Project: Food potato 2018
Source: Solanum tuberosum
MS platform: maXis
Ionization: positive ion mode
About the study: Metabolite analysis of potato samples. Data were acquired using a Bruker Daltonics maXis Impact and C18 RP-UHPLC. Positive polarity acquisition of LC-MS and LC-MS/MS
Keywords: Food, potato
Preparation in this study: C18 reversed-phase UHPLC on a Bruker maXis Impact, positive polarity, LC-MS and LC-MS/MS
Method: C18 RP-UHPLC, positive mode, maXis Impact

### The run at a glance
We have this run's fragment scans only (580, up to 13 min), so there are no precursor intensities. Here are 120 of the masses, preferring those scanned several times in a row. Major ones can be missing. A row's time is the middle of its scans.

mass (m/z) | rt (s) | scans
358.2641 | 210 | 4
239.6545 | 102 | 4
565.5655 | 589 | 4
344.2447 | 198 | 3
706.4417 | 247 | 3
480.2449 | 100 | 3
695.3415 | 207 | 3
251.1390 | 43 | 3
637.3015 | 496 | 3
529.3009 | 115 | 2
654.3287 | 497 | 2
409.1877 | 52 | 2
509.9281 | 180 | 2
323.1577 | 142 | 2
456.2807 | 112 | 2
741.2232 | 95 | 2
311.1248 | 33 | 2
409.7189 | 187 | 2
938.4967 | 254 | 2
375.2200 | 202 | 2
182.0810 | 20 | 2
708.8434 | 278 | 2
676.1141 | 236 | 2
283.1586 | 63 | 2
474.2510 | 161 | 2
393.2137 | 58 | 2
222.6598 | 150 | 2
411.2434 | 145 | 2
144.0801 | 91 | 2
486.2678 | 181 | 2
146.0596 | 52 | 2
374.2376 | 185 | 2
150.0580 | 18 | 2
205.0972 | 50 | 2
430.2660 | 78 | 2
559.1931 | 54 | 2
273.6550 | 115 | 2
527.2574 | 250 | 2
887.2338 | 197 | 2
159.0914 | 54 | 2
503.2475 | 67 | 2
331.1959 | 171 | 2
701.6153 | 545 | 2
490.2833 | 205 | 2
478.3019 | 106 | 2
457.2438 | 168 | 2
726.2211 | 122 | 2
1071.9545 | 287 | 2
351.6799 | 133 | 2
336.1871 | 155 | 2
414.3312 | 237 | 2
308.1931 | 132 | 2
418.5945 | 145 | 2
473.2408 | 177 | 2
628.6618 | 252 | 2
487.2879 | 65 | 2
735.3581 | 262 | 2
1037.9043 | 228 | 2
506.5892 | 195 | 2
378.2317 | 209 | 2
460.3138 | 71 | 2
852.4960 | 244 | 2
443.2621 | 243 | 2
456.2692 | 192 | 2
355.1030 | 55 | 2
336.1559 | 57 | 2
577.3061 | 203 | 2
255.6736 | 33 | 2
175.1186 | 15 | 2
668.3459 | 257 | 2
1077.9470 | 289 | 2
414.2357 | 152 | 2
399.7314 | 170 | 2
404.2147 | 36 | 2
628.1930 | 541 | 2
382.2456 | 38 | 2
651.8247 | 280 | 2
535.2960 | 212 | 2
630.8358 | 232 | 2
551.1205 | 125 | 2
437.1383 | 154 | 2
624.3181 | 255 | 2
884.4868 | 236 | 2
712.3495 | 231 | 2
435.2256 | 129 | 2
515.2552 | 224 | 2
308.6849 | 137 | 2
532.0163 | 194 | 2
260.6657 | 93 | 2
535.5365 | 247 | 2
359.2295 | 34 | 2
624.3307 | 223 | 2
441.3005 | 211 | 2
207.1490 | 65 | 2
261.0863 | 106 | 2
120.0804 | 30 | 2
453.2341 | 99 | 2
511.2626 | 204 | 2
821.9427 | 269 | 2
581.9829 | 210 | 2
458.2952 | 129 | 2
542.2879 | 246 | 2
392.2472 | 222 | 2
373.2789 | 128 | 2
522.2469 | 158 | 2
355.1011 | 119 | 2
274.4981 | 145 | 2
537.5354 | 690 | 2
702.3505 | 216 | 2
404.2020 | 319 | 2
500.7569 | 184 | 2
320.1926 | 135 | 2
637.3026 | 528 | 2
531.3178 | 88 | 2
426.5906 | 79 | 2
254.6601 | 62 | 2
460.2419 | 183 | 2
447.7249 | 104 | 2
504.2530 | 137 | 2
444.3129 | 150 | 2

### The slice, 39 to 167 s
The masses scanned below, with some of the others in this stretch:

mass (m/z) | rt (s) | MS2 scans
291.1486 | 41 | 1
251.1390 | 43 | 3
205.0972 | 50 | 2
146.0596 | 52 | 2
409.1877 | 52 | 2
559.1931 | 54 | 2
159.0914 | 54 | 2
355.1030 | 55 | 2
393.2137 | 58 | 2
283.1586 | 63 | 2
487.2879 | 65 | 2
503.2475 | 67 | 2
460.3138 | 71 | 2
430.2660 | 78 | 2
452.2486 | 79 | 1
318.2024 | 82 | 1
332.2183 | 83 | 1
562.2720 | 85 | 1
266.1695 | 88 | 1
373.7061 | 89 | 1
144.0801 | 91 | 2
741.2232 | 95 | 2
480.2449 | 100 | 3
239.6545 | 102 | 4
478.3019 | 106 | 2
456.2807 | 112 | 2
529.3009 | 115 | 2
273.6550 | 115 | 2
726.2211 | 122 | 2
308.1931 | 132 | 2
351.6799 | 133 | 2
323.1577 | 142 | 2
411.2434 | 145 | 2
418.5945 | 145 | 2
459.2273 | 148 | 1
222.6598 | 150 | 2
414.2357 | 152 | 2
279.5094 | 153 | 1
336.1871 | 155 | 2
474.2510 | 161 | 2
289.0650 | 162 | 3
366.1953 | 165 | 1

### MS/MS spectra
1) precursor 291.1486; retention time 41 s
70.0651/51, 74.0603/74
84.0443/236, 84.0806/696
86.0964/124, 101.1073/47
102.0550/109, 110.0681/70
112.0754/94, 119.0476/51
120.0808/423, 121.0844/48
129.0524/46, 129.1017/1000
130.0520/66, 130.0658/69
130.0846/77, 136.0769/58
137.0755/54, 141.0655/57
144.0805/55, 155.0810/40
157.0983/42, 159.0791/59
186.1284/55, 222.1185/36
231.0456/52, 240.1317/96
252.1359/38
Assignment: Low-mass fragments fit 102.0550 C4H8NO2+, 86.0964 C5H12N+, 84.0806 C5H10N+, 74.0603 C3H8NO+, 70.0651 C4H8N+. Possible markers: 84.0806 (lysine or pipecolate immonium).

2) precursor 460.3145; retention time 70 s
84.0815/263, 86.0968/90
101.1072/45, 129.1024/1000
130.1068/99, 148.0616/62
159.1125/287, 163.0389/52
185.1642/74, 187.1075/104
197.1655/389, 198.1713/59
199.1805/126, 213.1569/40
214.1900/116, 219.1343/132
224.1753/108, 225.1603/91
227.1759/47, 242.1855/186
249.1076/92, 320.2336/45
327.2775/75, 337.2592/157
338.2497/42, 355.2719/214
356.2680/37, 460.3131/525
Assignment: C21H42N5O6+; most likely C21H41N5O6 as [M+H]+. No structure assigned. (p = 0.97).
Annotated peaks: 84.0815 = C5H10N+; 86.0968 = C5H12N+; 101.1072 = C5H13N2+; 159.1125 = C7H15N2O2+; 163.0389 = C9H7O3+; 185.1642 = C10H21N2O+; 187.1075 = C8H15N2O3+; 197.1655 = C11H21N2O+; 199.1805 = C11H23N2O+; 214.1900 = C11H24N3O+; 219.1343 = C9H19N2O4+; 224.1753 = C12H22N3O+; 225.1603 = C12H21N2O2+; 227.1759 = C12H23N2O2+; 242.1855 = C12H24N3O2+; 249.1076 = C9H17N2O6+; 320.2336 = C18H30N3O2+; 327.2775 = C17H35N4O2+ (C4H7NO4 lost); 338.2497 = C16H36NO6+ (C5H6N4 lost); 355.2719 = C18H35N4O3+ (C3H7NO3 lost); 460.3131 = C21H42N5O6+ (precursor)

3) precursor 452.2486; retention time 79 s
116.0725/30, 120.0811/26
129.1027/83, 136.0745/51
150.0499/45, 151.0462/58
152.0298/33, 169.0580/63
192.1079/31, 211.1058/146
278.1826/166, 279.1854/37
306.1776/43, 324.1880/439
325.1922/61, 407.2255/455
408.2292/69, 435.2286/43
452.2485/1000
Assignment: C19H35N5NaO6+; most likely C19H35N5O6 as [M+Na]+. No structure assigned. (p = 0.92).
Annotated peaks: 150.0499 = C3H8N3O4+; 192.1079 = C5H14N5O3+; 407.2255 = C18H32N4NaO5+ (CH3NO lost); 452.2485 = C19H35N5NaO6+ (precursor)

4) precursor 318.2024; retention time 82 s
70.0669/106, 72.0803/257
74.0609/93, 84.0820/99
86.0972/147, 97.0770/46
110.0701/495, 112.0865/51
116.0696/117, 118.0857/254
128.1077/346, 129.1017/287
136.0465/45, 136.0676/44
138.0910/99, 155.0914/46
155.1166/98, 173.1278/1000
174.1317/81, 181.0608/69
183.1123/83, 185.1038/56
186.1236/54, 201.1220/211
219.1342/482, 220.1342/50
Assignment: C14H28N3O5+; most likely C14H27N3O5 as [M+H]+. No structure assigned. (p = 0.96).
Annotated peaks: 72.0803 = C4H10N+; 74.0609 = C3H8NO+; 84.0820 = C5H10N+; 86.0972 = C5H12N+; 97.0770 = C5H9N2+; 110.0701 = C5H8N3+; 112.0865 = C5H10N3+; 116.0696 = C5H10NO2+; 118.0857 = C5H12NO2+; 128.1077 = C7H14NO+ (C7H14N2O4 lost); 138.0910 = C8H12NO+ (C6H16N2O4 lost); 155.1166 = C8H15N2O+ (C6H13NO4 lost); 173.1278 = C8H17N2O2+ (C6H11NO3 lost); 183.1123 = C9H15N2O2+ (C5H13NO3 lost); 186.1236 = C8H16N3O2+ (C6H12O3 lost); 201.1220 = C9H17N2O3+ (C5H11NO2 lost); 219.1342 = C9H19N2O4+ (C5H9NO lost); 220.1342 = C13H18NO2+
Ranked candidates for C14H27N3O5 [M+H]+: Val-Thr-Val, CC(C)C(N)C(=O)NC(C(=O)NC(C(=O)O)C(C)C)C(C)O 0.49; something else 0.51

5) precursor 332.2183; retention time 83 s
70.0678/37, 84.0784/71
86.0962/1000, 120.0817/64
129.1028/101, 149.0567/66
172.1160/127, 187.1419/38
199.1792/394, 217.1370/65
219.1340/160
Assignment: C15H30N3O5+; most likely C15H29N3O5 as [M+H]+. No structure assigned. (p = 0.98).
Annotated peaks: 86.0962 = C5H12N+; 149.0567 = C4H9N2O4+ (C11H21NO lost); 199.1792 = C11H23N2O+ (C4H7NO4 lost); 219.1340 = C9H19N2O4+ (C6H11NO lost)

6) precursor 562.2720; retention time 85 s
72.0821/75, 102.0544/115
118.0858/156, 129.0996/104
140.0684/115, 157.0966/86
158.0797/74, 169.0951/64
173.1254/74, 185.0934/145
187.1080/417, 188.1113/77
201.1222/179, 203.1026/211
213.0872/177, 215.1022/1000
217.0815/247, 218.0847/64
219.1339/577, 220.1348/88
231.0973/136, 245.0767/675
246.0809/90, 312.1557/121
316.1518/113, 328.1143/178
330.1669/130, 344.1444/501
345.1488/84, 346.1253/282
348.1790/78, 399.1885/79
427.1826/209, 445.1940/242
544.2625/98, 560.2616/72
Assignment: C23H40N5O11+; most likely C23H39N5O11 as [M+H]+. No structure assigned. (p = 0.94).
Annotated peaks: 72.0821 = C4H10N+; 102.0544 = C4H8NO2+; 118.0858 = C5H12NO2+; 157.0966 = C7H13N2O2+; 158.0797 = C7H12NO3+; 185.0934 = C8H13N2O3+; 187.1080 = C8H15N2O3+; 201.1222 = C9H17N2O3+; 203.1026 = C8H15N2O4+; 213.0872 = C9H13N2O4+; 215.1022 = C9H15N2O4+; 217.0815 = C8H13N2O5+; 219.1339 = C9H19N2O4+; 231.0973 = C9H15N2O5+; 245.0767 = C9H13N2O6+; 312.1557 = C14H22N3O5+; 316.1518 = C13H22N3O6+; 328.1143 = C13H18N3O7+; 330.1669 = C14H24N3O6+; 346.1253 = C13H20N3O8+; 427.1826 = C18H27N4O8+ (C5H13NO3 lost); 445.1940 = C18H29N4O9+ (C5H11NO2 lost); 544.2625 = C23H38N5O10+ (H2O lost)

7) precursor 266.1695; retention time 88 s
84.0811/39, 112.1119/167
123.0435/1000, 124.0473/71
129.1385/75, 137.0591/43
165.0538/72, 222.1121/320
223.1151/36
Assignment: Low-mass fragments fit 129.1385 C7H17N2+, 112.1119 C7H14N+.

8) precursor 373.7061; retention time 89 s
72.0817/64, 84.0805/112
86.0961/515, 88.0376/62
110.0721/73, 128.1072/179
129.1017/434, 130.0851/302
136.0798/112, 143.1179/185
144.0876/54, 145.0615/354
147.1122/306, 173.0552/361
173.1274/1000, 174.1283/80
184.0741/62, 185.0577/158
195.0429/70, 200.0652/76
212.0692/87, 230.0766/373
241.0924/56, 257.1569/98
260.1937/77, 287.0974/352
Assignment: Low-mass fragments fit 88.0376 C3H6NO2+, 86.0961 C5H12N+, 84.0805 C5H10N+, 72.0817 C4H10N+.

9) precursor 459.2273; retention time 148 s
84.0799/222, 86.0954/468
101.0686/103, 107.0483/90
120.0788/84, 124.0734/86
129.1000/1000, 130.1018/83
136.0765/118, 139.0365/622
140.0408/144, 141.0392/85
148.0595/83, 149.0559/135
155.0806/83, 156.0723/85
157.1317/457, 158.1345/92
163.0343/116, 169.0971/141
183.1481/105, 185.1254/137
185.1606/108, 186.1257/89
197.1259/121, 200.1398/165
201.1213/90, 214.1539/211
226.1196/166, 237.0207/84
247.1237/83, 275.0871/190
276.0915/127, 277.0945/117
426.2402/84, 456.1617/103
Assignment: Low-mass fragments fit 86.0954 C5H12N+, 84.0799 C5H10N+. Possible markers: 86.0954 (leucine or isoleucine immonium), 84.0799 (lysine or pipecolate immonium).

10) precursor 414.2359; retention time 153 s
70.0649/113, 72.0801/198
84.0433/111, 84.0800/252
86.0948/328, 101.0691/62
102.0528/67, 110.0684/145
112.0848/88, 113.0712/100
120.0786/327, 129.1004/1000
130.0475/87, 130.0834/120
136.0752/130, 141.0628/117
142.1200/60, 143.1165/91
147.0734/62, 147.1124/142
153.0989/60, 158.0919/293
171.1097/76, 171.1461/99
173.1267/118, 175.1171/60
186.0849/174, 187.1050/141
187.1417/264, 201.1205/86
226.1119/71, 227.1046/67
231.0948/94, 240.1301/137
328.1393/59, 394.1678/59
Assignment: Low-mass fragments fit 113.0712 C5H9N2O+, 102.0528 C4H8NO2+, 101.0691 C4H9N2O+, 86.0948 C5H12N+, 84.0800 C5H10N+, 72.0801 C4H10N+, 70.0649 C4H8N+. Possible markers: 86.0948 (leucine or isoleucine immonium), 84.0800 (lysine or pipecolate immonium).

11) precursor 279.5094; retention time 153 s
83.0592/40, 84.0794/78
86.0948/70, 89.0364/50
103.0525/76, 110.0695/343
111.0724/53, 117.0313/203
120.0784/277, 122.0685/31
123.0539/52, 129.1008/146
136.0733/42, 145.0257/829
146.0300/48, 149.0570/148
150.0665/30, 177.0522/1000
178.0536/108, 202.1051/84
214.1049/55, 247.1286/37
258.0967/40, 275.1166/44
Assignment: Not annotated.

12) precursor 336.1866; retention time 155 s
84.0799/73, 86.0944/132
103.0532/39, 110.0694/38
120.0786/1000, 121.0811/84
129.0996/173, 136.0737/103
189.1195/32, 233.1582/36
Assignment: C17H26N3O4+; most likely C17H25N3O4 as [M+H]+. No structure assigned. (p = 0.98).
Annotated peaks: 84.0799 = C5H10N+; 86.0944 = C5H12N+
Ranked candidates for C17H25N3O4 [M+H]+: Phe-Leu-Gly, CC(C)CC(NC(=O)C(N)Cc1ccccc1)C(=O)NCC(=O)O 0.11; Phe-Ile-Gly, CCC(C)C(NC(=O)C(N)Cc1ccccc1)C(=O)NCC(=O)O 0.10; something else 0.79

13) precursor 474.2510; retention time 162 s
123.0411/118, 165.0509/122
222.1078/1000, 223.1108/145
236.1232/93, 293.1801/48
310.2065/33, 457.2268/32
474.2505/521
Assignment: Ion formula probably C25H34N3O6+. The selected precursor is its M+2 isotope peak. (p = 0.57)

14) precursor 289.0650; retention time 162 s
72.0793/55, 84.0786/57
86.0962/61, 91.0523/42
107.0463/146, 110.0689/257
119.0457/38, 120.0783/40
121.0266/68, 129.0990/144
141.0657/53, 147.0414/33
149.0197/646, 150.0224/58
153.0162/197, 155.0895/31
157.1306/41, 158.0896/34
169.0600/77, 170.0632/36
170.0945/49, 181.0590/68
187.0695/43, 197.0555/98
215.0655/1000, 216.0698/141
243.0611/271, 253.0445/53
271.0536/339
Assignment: Candidate ion formulas, none certain: C10H13N2O8+ 0.88. The first would be C10H12N2O8 as [M+H]+. Under C10H13N2O8+: assigned ions: 271.0536 C10H11N2O7+, 253.0445 C10H9N2O6+, 243.0611 C9H11N2O6+, 215.0655 C8H11N2O5+, 197.0555 C8H9N2O4+, 187.0695 C7H11N2O4+, 181.0590 C8H9N2O3+, 169.0600 C7H9N2O3+, 153.0162 C7H5O4+, 149.0197 C3H5N2O5+, 141.0657 C6H9N2O2+, 121.0266 C7H5O2+, 107.0463 C2H7N2O3+, 91.0523 C7H7+, 72.0793 C4H10N+. Losses from the precursor: H2O to 271.0536, CH2O2 to 243.0611, C2H2O3 to 215.0655.

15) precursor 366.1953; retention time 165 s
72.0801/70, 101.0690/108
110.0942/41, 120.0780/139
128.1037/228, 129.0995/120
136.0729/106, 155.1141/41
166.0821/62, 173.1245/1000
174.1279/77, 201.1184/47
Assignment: Low-mass fragments fit 101.0690 C4H9N2O+, 72.0801 C4H10N+.

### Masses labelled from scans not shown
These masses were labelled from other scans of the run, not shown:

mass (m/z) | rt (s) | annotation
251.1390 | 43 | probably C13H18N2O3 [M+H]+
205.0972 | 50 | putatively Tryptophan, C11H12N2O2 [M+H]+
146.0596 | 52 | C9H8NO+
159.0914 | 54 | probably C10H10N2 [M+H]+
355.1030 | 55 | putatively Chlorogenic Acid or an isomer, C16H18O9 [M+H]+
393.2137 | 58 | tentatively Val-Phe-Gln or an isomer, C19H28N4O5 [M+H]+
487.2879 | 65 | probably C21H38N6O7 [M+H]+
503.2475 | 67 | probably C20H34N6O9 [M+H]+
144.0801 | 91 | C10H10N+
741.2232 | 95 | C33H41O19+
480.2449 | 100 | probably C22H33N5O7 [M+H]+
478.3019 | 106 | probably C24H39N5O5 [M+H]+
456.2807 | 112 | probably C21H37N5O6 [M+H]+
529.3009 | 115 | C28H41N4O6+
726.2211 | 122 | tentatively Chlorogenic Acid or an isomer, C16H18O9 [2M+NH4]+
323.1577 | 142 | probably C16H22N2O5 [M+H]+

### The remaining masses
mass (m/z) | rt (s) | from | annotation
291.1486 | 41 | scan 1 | not assigned
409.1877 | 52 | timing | probably [2M+H]+ of the molecule that gives 205.0972 (putatively Tryptophan)
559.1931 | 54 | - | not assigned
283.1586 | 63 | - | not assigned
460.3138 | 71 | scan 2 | probably C21H41N5O6 [M+H]+
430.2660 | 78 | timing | probably [M+H]+ of the molecule that gives 452.2486 (C19H35N5O6)
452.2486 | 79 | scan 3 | probably C19H35N5O6 [M+Na]+
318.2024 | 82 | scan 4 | probably C14H27N3O5 [M+H]+
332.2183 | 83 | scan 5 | probably C15H29N3O5 [M+H]+
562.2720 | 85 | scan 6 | probably C23H39N5O11 [M+H]+
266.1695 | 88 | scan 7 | not assigned
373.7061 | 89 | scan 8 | not assigned
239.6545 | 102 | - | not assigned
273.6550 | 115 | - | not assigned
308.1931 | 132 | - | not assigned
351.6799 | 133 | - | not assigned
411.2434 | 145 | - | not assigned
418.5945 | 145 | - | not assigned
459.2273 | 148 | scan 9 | not assigned
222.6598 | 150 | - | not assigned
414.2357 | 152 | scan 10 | not assigned
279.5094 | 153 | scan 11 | not assigned
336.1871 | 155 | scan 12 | probably C17H25N3O4 [M+H]+
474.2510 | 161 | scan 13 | perhaps an isotope peak of C25H34N3O6+
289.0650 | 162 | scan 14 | not assigned
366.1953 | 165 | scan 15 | not assigned

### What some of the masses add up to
- At 50 s, 2 masses probably come from one molecule, putatively Tryptophan (C11H12N2O2): 205.0972 [M+H]+ and 409.1877 [2M+H]+.
- At 79 s, 2 masses probably come from one molecule, C19H35N5O6: 452.2486 [M+Na]+ and 430.2660 [M+H]+.